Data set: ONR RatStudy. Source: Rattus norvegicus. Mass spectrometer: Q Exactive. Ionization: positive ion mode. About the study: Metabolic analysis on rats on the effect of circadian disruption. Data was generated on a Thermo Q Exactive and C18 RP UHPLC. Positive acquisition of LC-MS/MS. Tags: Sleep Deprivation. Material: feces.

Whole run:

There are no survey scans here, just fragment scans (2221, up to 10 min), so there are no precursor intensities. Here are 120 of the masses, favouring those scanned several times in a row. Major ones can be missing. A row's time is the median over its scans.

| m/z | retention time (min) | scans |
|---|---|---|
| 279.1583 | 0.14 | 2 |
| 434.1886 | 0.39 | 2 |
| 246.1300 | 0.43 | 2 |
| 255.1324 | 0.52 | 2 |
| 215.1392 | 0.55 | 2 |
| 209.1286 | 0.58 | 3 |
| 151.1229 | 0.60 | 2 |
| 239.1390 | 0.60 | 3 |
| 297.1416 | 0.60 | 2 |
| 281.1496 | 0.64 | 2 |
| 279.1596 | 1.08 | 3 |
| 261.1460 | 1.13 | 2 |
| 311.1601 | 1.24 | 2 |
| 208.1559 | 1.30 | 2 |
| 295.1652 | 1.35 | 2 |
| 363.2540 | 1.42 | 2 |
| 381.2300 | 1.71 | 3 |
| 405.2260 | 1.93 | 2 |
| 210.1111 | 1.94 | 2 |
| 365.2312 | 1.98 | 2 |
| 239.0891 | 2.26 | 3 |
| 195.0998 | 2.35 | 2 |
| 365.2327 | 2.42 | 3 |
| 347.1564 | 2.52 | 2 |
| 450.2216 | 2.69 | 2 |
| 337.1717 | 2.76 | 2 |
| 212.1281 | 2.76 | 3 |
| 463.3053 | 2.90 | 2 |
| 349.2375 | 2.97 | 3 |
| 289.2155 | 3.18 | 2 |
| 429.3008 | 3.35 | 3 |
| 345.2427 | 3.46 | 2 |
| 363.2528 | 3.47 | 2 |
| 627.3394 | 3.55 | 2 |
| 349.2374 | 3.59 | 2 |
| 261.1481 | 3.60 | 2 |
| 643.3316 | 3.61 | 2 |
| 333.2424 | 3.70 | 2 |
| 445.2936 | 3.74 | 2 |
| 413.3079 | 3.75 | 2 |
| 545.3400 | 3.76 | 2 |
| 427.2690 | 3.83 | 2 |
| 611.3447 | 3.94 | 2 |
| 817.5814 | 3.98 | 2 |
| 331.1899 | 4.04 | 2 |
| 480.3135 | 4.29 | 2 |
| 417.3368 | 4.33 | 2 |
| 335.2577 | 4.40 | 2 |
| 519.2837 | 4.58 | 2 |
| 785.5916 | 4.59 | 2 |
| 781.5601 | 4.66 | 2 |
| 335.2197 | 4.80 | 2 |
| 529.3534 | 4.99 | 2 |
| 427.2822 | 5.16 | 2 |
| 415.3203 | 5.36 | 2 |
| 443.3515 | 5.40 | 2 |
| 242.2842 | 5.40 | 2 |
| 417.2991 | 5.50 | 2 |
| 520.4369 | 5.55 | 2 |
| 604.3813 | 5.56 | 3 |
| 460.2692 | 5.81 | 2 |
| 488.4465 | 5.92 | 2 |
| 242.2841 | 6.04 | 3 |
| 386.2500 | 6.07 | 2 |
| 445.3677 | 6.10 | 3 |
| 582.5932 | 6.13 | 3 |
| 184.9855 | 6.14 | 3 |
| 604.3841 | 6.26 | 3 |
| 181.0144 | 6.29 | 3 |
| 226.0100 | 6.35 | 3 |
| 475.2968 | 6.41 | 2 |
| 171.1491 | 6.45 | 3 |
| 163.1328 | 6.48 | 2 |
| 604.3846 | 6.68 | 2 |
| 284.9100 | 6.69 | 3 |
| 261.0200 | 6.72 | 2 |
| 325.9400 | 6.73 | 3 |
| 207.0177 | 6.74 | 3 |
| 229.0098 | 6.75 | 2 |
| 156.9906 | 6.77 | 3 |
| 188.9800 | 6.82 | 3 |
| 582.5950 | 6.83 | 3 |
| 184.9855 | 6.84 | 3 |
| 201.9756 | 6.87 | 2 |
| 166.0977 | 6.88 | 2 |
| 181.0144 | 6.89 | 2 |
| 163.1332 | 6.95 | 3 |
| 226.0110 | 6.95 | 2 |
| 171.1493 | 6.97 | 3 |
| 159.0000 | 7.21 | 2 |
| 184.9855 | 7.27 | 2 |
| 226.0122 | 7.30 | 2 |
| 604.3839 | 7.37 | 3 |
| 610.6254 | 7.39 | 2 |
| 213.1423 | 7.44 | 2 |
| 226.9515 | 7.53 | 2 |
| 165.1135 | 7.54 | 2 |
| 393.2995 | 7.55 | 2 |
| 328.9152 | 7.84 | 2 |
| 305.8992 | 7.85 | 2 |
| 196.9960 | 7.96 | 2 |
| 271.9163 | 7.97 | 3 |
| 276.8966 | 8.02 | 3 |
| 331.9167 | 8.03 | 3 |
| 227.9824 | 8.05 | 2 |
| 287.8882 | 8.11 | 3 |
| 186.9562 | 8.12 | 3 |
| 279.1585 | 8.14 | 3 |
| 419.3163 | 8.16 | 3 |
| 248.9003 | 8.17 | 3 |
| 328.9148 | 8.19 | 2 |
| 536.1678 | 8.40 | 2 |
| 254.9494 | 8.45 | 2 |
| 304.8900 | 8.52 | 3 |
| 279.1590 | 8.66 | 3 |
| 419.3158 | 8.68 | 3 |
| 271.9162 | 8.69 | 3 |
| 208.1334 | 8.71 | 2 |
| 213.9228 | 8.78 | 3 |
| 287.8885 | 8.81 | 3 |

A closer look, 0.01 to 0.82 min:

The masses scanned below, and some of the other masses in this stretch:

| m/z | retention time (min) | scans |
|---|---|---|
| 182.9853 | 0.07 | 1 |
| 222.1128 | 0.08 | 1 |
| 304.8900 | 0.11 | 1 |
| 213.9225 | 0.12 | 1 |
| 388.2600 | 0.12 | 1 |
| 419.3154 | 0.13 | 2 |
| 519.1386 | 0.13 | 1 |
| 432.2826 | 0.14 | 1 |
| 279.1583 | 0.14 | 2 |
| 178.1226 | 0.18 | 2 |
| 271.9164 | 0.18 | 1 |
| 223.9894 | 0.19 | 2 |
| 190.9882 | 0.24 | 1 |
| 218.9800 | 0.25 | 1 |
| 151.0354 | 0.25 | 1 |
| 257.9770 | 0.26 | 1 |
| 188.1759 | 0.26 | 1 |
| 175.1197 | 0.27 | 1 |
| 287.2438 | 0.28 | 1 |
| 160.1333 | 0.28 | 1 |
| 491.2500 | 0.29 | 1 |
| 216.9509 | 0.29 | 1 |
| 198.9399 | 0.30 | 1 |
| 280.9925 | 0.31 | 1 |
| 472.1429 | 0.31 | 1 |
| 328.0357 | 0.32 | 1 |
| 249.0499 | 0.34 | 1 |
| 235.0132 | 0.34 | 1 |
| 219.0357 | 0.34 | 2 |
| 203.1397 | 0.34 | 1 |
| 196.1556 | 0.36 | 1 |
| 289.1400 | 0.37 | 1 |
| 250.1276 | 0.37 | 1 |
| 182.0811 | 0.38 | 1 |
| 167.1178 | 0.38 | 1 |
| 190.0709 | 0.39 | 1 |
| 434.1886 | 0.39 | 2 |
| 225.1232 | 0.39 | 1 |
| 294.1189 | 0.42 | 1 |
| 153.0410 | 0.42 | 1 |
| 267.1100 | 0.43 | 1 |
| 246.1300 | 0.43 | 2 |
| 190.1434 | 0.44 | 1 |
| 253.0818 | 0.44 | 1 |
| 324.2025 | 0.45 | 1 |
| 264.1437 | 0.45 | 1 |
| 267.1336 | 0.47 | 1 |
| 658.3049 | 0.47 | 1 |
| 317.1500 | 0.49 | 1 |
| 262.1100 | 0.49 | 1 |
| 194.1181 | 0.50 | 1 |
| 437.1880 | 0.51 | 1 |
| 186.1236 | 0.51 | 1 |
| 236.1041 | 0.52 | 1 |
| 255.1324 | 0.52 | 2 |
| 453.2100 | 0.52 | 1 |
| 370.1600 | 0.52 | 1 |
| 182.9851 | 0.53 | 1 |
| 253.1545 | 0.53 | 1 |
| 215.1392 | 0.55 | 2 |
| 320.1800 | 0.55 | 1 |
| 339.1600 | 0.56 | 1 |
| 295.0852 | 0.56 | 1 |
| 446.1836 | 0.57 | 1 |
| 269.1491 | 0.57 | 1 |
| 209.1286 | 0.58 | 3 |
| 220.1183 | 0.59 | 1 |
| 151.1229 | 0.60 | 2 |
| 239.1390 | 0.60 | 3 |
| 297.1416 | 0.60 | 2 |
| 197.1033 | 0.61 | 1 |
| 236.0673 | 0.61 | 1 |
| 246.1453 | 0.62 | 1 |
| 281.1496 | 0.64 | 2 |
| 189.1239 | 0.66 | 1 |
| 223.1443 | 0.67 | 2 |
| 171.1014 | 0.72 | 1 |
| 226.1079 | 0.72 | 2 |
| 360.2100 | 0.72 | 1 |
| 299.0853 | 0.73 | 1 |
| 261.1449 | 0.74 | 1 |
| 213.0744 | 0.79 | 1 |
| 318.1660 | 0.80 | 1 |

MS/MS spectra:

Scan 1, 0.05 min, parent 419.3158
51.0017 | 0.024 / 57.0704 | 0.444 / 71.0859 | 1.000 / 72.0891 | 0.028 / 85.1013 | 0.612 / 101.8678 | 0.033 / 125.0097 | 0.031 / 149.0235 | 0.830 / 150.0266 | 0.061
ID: C26H43O4+; most likely C26H42O4 as [M+H]+. No structure assigned. Likely class: Benzene and substituted derivatives.
Assigned peaks:
57.0704 = C4H9+
71.0859 = C5H11+
85.1013 = C6H13+
149.0235 = C8H5O3+

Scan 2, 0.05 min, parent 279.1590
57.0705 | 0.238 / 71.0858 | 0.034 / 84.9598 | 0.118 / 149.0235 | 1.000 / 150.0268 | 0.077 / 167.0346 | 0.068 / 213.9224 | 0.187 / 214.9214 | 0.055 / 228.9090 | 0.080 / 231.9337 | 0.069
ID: The ion is C16H23O4+. A better scan would help confirm this.
Ranked candidates for C16H22O4 [M+H]+:
Diisobutyl phthalate, CC(C)COC(=O)c1ccccc1C(=O)OCC(C)C (0.06)
Octyl hydrogen phthalate, CCCCCCCCOC(=O)c1ccccc1C(=O)O (0.05)
Dibutyl phthalate, CCCCOC(=O)c1ccccc1C(=O)OCCCC (0.03)
other (0.86)
Assigned peaks:
57.0705 = C4H9+
149.0235 = C8H5O3+ (C8H18O lost)
167.0346 = C8H7O4+ (C8H16 lost)

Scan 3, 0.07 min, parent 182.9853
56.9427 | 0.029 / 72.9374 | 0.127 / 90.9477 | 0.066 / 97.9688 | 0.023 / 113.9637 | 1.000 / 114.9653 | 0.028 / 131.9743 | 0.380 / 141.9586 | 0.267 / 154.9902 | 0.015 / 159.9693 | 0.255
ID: Likely inorganic or metal-containing ion.

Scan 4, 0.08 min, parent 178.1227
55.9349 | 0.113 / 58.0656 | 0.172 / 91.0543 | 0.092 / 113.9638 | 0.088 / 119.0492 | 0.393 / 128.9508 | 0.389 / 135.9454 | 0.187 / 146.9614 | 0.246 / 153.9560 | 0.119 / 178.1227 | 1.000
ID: The ion is C11H16NO+. A better scan would help confirm this.

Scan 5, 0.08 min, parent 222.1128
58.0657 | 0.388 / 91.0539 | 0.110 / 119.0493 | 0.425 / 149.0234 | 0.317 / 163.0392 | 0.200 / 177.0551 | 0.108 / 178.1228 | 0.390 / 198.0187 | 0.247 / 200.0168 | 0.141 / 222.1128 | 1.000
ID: The ion is C12H16NO3+.
Assigned peaks:
58.0657 = C3H8N+ (C9H8O3 lost)
91.0539 = C7H7+ (C5H9NO3 lost)
119.0493 = C8H7O+ (C4H9NO2 lost)
149.0234 = C8H5O3+ (C4H11N lost)
163.0392 = C9H7O3+ (C3H9N lost)
177.0551 = C10H9O3+ (C2H7N lost)
178.1228 = C11H16NO+ (CO2 lost)
222.1128 = C12H16NO3+ precursor

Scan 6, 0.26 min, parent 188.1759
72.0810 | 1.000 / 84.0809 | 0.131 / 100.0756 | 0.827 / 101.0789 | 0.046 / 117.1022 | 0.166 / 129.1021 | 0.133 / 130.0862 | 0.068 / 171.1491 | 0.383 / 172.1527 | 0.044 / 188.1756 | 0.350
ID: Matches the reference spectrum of N1-Acetylspermidine. Formula C9H21N3O, ion [M+H]+, structure CC(=O)NCCCNCCCCN. No standard was run, so an isomer is possible. Belongs to Organic acids and derivatives > Carboximidic acids and derivatives.
Assigned peaks:
72.0810 = C4H10N+ (piece *CCCCN)
84.0809 = C5H10N+ (C4H12N2O lost)
100.0756 = C5H10NO+ (piece *CCCNC(C)=O)
117.1022 = C5H13N2O+ (piece *NCCCNC(C)=O)
129.1021 = C6H13N2O+ (piece *CNCCCNC(C)=O)
171.1491 = C9H19N2O+ (NH3 lost)
188.1756 = C9H22N3O+ precursor

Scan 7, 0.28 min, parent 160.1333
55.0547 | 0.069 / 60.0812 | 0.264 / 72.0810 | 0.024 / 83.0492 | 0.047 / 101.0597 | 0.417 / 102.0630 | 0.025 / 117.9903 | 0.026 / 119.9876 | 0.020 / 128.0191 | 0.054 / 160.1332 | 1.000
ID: The ion is C8H18NO2+.
Assigned peaks:
55.0547 = C4H7+ (C4H11NO2 lost)
60.0812 = C3H10N+ (C5H8O2 lost)
72.0810 = C4H10N+ (C4H8O2 lost)
83.0492 = C5H7O+
101.0597 = C5H9O2+ (C3H9N lost)
160.1332 = C8H18NO2+ precursor

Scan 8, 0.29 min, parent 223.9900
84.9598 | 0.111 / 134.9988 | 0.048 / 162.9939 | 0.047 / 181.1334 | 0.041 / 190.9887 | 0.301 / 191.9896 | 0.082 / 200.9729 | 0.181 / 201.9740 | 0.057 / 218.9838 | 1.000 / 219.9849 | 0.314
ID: Likely metal adduct ion.

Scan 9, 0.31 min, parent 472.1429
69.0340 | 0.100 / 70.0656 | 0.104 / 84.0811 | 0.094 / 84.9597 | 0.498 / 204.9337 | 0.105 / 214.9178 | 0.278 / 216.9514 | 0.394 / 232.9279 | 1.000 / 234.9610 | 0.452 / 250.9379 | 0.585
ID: Tentative composition C17H31KN5O4S2+. This ion alone may not settle the call.
Assigned peaks:
69.0340 = C4H5O+
70.0656 = C4H8N+
84.0811 = C5H10N+

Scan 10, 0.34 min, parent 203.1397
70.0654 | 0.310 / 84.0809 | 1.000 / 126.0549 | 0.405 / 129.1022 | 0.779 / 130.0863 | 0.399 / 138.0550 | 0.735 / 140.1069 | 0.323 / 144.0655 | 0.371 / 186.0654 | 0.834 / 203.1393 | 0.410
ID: The ion is C9H19N2O3+.
Assigned peaks:
70.0654 = C4H8N+ (C5H11NO3 lost)
84.0809 = C5H10N+ (C4H9NO3 lost)
126.0549 = C6H8NO2+
129.1022 = C6H13N2O+ (C3H6O2 lost)
130.0863 = C6H12NO2+ (C3H7NO lost)
140.1069 = C8H14NO+ (CH5NO2 lost)
144.0655 = C6H10NO3+ (C3H9N lost)
203.1393 = C9H19N2O3+ precursor

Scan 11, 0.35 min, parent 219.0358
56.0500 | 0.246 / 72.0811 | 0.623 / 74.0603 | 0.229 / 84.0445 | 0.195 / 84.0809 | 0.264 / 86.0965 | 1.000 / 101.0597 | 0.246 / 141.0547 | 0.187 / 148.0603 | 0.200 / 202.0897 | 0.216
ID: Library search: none. No confident formula.

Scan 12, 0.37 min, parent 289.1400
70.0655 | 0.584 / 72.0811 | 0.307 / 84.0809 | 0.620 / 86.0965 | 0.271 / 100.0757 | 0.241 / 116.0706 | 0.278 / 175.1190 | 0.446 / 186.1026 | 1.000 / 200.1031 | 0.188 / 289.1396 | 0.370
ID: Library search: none. No confident formula. By mass alone: 116.0706 C5H10NO2+, 86.0965 C5H12N+, 84.0809 C5H10N+, 72.0811 C4H10N+, 70.0655 C4H8N+. Often a marker: 86.0965 (leucine or isoleucine immonium), 84.0809 (lysine or pipecolate immonium), 70.0655 (proline immonium); isomers are possible.

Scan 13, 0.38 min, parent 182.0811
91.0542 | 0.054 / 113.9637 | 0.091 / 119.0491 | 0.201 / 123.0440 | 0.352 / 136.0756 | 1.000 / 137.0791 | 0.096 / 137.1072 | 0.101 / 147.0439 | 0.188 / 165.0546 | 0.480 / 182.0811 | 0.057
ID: C9H11NO3, seen as [M+H]+. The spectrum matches Tyrosine, NC(Cc1ccc(O)cc1)C(=O)O (MSI level 2). Stereochemistry is not determined.
Assigned peaks:
91.0542 = C7H7+ (C2H5NO3 lost)
119.0491 = C8H7O+ (CH5NO2 lost)
123.0440 = C7H7O2+ (C2H5NO lost)
136.0756 = C8H10NO+ (CH2O2 lost)
147.0439 = C9H7O2+ (H2O + NH3 lost)
165.0546 = C9H9O3+ (NH3 lost)
182.0811 = C9H12NO3+ precursor

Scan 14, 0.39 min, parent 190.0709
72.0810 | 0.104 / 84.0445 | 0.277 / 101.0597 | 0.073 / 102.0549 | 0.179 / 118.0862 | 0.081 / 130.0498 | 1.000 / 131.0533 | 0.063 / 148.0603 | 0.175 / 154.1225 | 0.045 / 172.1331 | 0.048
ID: N-acetyl-dl-glutamic acid, C7H11NO5, [M+H]+, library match (level 2). SMILES CC(=O)NC(CCC(=O)O)C(=O)O. (Organic acids and derivatives > Carboxylic acids and derivatives).
Assigned peaks:
72.0810 = C4H10N+ (C3H2O5 lost)
84.0445 = C4H6NO+ (C3H6O4 lost)
101.0597 = C5H9O2+ (C2H3NO3 lost)
102.0549 = C4H8NO2+ (C3H4O3 lost)
118.0862 = C5H12NO2+ (C2O3 lost)
130.0498 = C5H8NO3+ (piece *CC(NC(C)=O)C(=O)O)
148.0603 = C5H10NO4+ (C2H2O lost)

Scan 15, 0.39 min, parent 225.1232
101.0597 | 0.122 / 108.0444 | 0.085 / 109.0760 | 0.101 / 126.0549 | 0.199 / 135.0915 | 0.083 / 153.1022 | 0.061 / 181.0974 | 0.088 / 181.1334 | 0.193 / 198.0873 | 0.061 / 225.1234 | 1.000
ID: The ion is C11H17N2O3+.
Assigned peaks:
101.0597 = C5H9O2+ (C6H8N2O lost)
108.0444 = C6H6NO+ (C5H11NO2 lost)
109.0760 = C6H9N2+ (C5H8O3 lost)
126.0549 = C6H8NO2+ (C5H9NO lost)
135.0915 = C8H11N2+ (C3H6O3 lost)
153.1022 = C8H13N2O+ (C3H4O2 lost)
181.0974 = C9H13N2O2+ (C2H4O lost)
181.1334 = C10H17N2O+ (CO2 lost)
225.1234 = C11H17N2O3+ precursor

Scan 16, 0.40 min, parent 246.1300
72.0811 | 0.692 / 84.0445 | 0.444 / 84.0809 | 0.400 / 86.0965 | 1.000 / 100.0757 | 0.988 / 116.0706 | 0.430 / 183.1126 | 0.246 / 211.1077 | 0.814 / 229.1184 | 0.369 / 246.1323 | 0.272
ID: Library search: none. No confident formula. By mass alone: 86.0965 C5H12N+, 84.0809 C5H10N+, 72.0811 C4H10N+. Often a marker: 86.0965 (leucine or isoleucine immonium), 84.0809 (lysine or pipecolate immonium); isomers are possible.

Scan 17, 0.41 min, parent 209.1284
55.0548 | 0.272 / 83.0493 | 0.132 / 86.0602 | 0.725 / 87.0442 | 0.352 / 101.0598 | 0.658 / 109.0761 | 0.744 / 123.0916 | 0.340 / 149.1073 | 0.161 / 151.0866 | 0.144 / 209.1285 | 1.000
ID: The ion is C11H17N2O2+.
Assigned peaks:
55.0548 = C4H7+ (C7H10N2O2 lost)
83.0493 = C5H7O+ (C6H10N2O lost)
86.0602 = C4H8NO+ (C7H9NO lost)
87.0442 = C4H7O2+ (C7H10N2 lost)
101.0598 = C5H9O2+ (C6H8N2 lost)
109.0761 = C6H9N2+ (C5H8O2 lost)
123.0916 = C7H11N2+ (C4H6O2 lost)
149.1073 = C9H13N2+ (C2H4O2 lost)
151.0866 = C8H11N2O+ (C3H6O lost)
209.1285 = C11H17N2O2+ precursor

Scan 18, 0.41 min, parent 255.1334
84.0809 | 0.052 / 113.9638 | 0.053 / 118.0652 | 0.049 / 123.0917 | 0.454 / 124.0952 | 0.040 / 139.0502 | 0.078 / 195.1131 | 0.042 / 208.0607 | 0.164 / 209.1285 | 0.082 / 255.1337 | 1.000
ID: Tentative composition C12H19N2O4+. A better scan would help confirm this.
Assigned peaks:
84.0809 = C5H10N+ (C7H9NO4 lost)
118.0652 = C8H8N+ (C4H11NO4 lost)
123.0917 = C7H11N2+ (C5H8O4 lost)
139.0502 = C6H7N2O2+ (C6H12O2 lost)
195.1131 = C10H15N2O2+ (C2H4O2 lost)
209.1285 = C11H17N2O2+ (CH2O2 lost)
255.1337 = C12H19N2O4+ precursor

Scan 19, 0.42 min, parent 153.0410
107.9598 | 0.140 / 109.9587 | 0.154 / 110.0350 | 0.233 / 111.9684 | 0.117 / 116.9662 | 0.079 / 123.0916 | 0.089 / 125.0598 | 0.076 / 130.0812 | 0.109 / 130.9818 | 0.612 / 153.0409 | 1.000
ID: Tentative composition C5H5N4O2+.

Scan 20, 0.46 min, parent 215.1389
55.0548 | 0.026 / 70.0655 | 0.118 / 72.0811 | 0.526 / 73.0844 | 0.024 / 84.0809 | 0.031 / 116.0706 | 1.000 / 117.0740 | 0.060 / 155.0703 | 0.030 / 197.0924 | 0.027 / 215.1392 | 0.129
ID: Putatively Valylproline (C10H18N2O3, [M+H]+): CC(C)C(N)C(=O)N1CCCC1C(=O)O A positional isomer or stereoisomer could give the same spectrum. Compound class: Organic acids and derivatives / Carboxylic acids and derivatives.
Assigned peaks:
55.0548 = C4H7+ (C6H12N2O3 lost)
70.0655 = C4H8N+ pyrrolinium (proline/pyrrolidine immonium)
72.0811 = C4H10N+ valine immonium
84.0809 = C5H10N+ (C5H9NO3 lost)
116.0706 = C5H10NO2+ (piece *N1CCCC1C(=O)O)
215.1392 = C10H19N2O3+ precursor

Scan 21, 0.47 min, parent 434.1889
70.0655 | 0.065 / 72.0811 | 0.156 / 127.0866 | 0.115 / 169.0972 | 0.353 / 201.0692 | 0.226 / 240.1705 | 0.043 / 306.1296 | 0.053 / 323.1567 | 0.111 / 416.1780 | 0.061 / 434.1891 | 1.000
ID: C17H32N5O4S2+; most likely C17H31N5O4S2 as [M+H]+. No structure assigned. Likely class: Carboxylic acids and derivatives.
Assigned peaks:
70.0655 = C4H8N+
72.0811 = C4H10N+
127.0866 = C6H11N2O+
169.0972 = C8H13N2O2+
240.1705 = C12H22N3O2+ (C5H10N2O2S2 lost)
306.1296 = C12H24N3O2S2+ (C5H8N2O2 lost)
323.1567 = C12H27N4O2S2+ (C5H5NO2 lost)
416.1780 = C17H30N5O3S2+ (H2O lost)
434.1891 = C17H32N5O4S2+ precursor

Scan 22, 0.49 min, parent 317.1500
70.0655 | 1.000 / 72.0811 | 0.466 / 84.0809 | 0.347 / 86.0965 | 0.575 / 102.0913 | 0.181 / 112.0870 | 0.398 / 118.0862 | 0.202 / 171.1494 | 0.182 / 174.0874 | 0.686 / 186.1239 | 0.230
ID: Tentative composition C17H21N2O4+. The call may need more than this one scan.
Assigned peaks:
70.0655 = C4H8N+
72.0811 = C4H10N+
84.0809 = C5H10N+
86.0965 = C5H12N+
102.0913 = C5H12NO+
118.0862 = C5H12NO2+ (C12H9NO2 lost)

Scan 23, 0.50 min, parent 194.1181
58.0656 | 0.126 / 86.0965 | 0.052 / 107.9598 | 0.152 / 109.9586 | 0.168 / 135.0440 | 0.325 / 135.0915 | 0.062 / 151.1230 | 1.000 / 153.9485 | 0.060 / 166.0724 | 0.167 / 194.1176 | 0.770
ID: C11H16NO2+; most likely C11H15NO2 as [M+H]+. No structure assigned. Some main peaks are unassigned, so the spectrum may be mixed.

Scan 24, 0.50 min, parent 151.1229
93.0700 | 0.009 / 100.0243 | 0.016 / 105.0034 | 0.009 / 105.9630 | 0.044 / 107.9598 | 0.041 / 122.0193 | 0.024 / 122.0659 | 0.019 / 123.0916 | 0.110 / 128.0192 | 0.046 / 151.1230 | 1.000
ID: The ion is C9H15N2+.

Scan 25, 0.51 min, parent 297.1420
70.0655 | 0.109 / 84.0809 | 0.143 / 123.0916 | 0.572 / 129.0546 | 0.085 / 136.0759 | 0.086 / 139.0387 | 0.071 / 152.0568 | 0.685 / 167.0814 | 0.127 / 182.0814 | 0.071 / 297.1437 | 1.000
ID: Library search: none. No confident formula. By mass alone: 123.0916 C7H11N2+, 84.0809 C5H10N+, 70.0655 C4H8N+. Often a marker: 84.0809 (lysine or pipecolate immonium), 70.0655 (proline immonium); isomers are possible.

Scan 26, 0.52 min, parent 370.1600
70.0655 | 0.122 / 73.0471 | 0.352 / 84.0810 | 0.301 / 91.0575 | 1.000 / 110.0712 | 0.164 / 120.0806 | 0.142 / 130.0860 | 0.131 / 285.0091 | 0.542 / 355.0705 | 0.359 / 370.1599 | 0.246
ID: Tentative composition C14H25N3NaO7+. This ion alone may not settle the call. Some main peaks are unassigned, so the spectrum may be mixed.

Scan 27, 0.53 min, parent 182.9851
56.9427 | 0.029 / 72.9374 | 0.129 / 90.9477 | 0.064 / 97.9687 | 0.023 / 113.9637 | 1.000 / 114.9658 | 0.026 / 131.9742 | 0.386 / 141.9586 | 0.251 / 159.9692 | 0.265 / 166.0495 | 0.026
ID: Likely inorganic or metal-containing ion.

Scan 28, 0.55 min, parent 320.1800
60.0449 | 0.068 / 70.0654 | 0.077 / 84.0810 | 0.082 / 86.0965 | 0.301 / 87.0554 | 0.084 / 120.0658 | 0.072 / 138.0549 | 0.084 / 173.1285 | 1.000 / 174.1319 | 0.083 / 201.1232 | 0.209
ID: C13H26N3O6+; most likely C13H25N3O6 as [M+H]+. No structure assigned.
Assigned peaks:
60.0449 = C2H6NO+
70.0654 = C4H8N+
84.0810 = C5H10N+
86.0965 = C5H12N+
87.0554 = C3H7N2O+
120.0658 = C4H10NO3+
138.0549 = C7H8NO2+
173.1285 = C8H17N2O2+ (C5H9NO4 lost)
201.1232 = C9H17N2O3+ (C4H9NO3 lost)

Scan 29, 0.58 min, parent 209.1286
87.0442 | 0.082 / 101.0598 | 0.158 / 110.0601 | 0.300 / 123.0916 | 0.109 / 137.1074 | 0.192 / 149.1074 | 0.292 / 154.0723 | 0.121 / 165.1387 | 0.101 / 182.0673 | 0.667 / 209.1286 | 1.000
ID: Tentative composition C11H17N2O2+.
Assigned peaks:
87.0442 = C4H7O2+ (C7H10N2 lost)
101.0598 = C5H9O2+ (C6H8N2 lost)
110.0601 = C6H8NO+ (C5H9NO lost)
123.0916 = C7H11N2+ (C4H6O2 lost)
137.1074 = C8H13N2+ (C3H4O2 lost)
149.1074 = C9H13N2+ (C2H4O2 lost)
165.1387 = C10H17N2+ (CO2 lost)
209.1286 = C11H17N2O2+ precursor

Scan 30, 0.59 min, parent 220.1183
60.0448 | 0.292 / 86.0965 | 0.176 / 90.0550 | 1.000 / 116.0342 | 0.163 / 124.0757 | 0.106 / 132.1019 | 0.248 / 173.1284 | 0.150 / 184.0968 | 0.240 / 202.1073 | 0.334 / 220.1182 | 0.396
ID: C9H17NO5, [M+H]+: pantothenic acid or an isomer (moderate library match). CC(C)(CO)C(O)C(=O)NCCC(=O)O.
Assigned peaks:
86.0965 = C5H12N+ (C4H6O5 lost)
90.0550 = C3H8NO2+ (C6H10O3 lost)
116.0342 = C4H6NO3+ (C5H12O2 lost)
124.0757 = C7H10NO+
184.0968 = C9H14NO3+ (2 H2O lost)
202.1073 = C9H16NO4+ (H2O lost)
220.1182 = C9H18NO5+ precursor

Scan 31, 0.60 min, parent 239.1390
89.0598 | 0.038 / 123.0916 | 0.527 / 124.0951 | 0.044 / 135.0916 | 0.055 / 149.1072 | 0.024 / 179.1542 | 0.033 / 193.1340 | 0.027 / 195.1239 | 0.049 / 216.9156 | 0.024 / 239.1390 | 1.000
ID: The ion is C12H19N2O3+.
Assigned peaks:
123.0916 = C7H11N2+ (C5H8O3 lost)
135.0916 = C8H11N2+ (C4H8O3 lost)
149.1072 = C9H13N2+ (C3H6O3 lost)
193.1340 = C11H17N2O+ (CH2O2 lost)
239.1390 = C12H19N2O3+ precursor

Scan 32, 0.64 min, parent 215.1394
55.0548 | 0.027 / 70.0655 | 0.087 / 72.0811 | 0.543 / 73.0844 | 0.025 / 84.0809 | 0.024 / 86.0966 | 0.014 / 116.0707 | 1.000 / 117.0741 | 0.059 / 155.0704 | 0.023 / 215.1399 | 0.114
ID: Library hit: Valylproline; C10H18N2O3; [M+H]+; C1CCN(C(=O)C(N)C(C)C)C1C(=O)O. Belongs to Organic acids and derivatives / Carboxylic acids and derivatives.
Assigned peaks:
55.0548 = C4H7+ (C6H12N2O3 lost)
70.0655 = C4H8N+ pyrrolinium (proline/pyrrolidine immonium)
72.0811 = C4H10N+ valine immonium
84.0809 = C5H10N+ (C5H9NO3 lost)
86.0966 = C5H12N+ (C5H7NO3 lost)
116.0707 = C5H10NO2+ (piece *N1CCCC1C(=O)O)
215.1399 = C10H19N2O3+ precursor

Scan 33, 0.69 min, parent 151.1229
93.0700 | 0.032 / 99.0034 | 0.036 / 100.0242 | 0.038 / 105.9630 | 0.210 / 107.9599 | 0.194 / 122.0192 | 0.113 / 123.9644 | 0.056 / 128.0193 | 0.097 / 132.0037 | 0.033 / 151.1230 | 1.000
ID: C9H15N2+; most likely C9H14N2 as [M+H]+. No structure assigned.

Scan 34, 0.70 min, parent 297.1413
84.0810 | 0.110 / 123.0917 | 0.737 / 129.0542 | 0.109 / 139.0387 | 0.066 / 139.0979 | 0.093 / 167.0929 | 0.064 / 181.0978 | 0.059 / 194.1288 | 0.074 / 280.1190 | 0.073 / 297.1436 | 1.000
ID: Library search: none. No confident formula. By mass alone: 123.0917 C7H11N2+, 84.0810 C5H10N+.

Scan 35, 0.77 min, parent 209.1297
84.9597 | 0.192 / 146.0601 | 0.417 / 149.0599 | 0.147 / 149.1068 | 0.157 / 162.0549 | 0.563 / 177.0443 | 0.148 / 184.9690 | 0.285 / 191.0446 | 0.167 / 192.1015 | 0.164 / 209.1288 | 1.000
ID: Tentative composition C11H17N2O2+.

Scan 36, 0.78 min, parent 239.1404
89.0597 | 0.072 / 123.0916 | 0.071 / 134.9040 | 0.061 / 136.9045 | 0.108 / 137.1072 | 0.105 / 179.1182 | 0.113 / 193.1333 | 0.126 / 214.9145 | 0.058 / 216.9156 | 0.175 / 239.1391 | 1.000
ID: Tentative composition C12H19N2O3+. A better scan would help confirm this.
Assigned peaks:
123.0916 = C7H11N2+ (C5H8O3 lost)
137.1072 = C8H13N2+ (C4H6O3 lost)
179.1182 = C10H15N2O+ (C2H4O2 lost)
193.1333 = C11H17N2O+ (CH2O2 lost)
239.1391 = C12H19N2O3+ precursor

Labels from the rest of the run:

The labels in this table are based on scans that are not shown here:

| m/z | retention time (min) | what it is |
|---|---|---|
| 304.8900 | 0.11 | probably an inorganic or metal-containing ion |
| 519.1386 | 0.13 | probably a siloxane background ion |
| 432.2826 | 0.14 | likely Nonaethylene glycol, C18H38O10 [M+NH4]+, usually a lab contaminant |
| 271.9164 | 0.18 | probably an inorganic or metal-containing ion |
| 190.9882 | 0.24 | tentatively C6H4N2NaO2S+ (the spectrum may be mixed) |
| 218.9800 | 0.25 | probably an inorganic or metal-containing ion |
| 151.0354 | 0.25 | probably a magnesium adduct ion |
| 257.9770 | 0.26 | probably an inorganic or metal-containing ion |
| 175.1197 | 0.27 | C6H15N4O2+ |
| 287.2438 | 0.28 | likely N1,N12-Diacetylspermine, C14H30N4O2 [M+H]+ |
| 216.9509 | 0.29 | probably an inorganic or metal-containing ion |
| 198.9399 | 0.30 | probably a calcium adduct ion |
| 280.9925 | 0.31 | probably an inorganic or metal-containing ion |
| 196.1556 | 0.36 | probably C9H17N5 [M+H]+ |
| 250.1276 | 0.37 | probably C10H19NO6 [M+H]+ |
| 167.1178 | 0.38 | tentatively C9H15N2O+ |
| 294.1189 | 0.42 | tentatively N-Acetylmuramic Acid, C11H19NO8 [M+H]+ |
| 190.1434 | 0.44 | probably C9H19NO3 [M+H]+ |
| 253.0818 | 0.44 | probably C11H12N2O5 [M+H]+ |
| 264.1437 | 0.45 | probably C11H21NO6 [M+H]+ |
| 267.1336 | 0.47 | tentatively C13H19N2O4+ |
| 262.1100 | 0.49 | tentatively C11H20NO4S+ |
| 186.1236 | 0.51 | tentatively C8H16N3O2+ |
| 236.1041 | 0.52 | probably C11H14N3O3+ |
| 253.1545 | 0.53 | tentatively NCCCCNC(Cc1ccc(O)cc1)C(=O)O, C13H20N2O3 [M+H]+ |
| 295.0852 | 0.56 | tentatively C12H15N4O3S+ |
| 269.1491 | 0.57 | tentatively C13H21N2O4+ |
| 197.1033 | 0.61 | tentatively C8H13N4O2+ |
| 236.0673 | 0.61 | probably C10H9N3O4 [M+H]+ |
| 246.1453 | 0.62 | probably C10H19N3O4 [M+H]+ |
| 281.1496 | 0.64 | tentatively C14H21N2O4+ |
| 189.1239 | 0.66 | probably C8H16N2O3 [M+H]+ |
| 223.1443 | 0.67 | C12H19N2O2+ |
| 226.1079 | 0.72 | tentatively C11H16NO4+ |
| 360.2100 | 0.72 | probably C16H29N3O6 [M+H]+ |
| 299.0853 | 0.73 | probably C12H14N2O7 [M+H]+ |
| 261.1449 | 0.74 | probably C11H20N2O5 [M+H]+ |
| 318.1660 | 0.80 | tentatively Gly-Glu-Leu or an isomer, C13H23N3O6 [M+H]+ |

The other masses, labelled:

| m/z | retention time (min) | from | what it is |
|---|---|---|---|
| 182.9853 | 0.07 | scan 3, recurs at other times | probably an inorganic or metal-containing ion (perhaps background, or a peak's tail) |
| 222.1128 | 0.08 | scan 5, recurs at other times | C12H16NO3+ (perhaps background, or a peak's tail) |
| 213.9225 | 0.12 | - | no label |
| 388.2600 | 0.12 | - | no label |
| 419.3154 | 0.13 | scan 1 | probably C26H42O4 [M+H]+ |
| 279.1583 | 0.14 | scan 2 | probably C16H23O4+ |
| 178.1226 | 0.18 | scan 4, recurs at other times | probably C11H16NO+ (perhaps background, or a peak's tail) |
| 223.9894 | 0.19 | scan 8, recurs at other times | probably a metal adduct ion (perhaps background, or a peak's tail) |
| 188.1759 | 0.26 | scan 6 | putatively N1-Acetylspermidine, C9H21N3O [M+H]+ |
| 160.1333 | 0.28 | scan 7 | C8H18NO2+ |
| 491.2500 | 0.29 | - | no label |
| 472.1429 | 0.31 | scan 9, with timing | probably [M+K]+ of the molecule that gives 434.1886 (C17H31N5O4S2) |
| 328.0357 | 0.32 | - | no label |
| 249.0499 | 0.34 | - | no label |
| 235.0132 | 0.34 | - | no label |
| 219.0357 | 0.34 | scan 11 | no label |
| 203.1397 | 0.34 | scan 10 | C9H19N2O3+ |
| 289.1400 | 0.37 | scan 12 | no label |
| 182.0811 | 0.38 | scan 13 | putatively Tyrosine, C9H11NO3 [M+H]+ |
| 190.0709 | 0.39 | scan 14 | putatively N-acetyl-dl-glutamic acid, C7H11NO5 [M+H]+ |
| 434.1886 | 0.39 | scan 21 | probably C17H31N5O4S2 [M+H]+ |
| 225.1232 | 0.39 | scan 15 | C11H17N2O3+ |
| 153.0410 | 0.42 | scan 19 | tentatively C5H5N4O2+ |
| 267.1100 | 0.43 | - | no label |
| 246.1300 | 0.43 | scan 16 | no label |
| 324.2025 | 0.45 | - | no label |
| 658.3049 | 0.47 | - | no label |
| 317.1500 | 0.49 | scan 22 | tentatively C17H21N2O4+ |
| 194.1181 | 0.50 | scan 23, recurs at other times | probably C11H15NO2 [M+H]+ (the spectrum may be mixed) (perhaps background, or a peak's tail) |
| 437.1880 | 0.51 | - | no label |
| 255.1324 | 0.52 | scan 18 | tentatively C12H19N2O4+ |
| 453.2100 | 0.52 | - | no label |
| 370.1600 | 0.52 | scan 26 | tentatively C14H25N3NaO7+ (the spectrum may be mixed) |
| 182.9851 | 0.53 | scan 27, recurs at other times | probably an inorganic or metal-containing ion (perhaps background, or a peak's tail) |
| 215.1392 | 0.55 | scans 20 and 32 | putatively Valylproline, C10H18N2O3 [M+H]+ |
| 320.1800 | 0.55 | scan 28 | probably C13H25N3O6 [M+H]+ |
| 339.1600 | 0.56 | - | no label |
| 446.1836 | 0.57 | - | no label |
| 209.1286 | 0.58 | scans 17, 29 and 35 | C11H17N2O2+ |
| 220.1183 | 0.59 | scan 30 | tentatively pantothenic acid or an isomer, C9H17NO5 [M+H]+ |
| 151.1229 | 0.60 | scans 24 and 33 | probably C9H14N2 [M+H]+ |
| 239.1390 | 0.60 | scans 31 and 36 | C12H19N2O3+ |
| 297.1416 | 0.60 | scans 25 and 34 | no label |
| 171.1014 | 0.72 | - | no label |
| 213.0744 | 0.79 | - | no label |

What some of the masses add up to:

- At 0.39 min, 2 masses probably come from one molecule, C17H31N5O4S2: 434.1886 [M+H]+ and 472.1429 [M+K]+.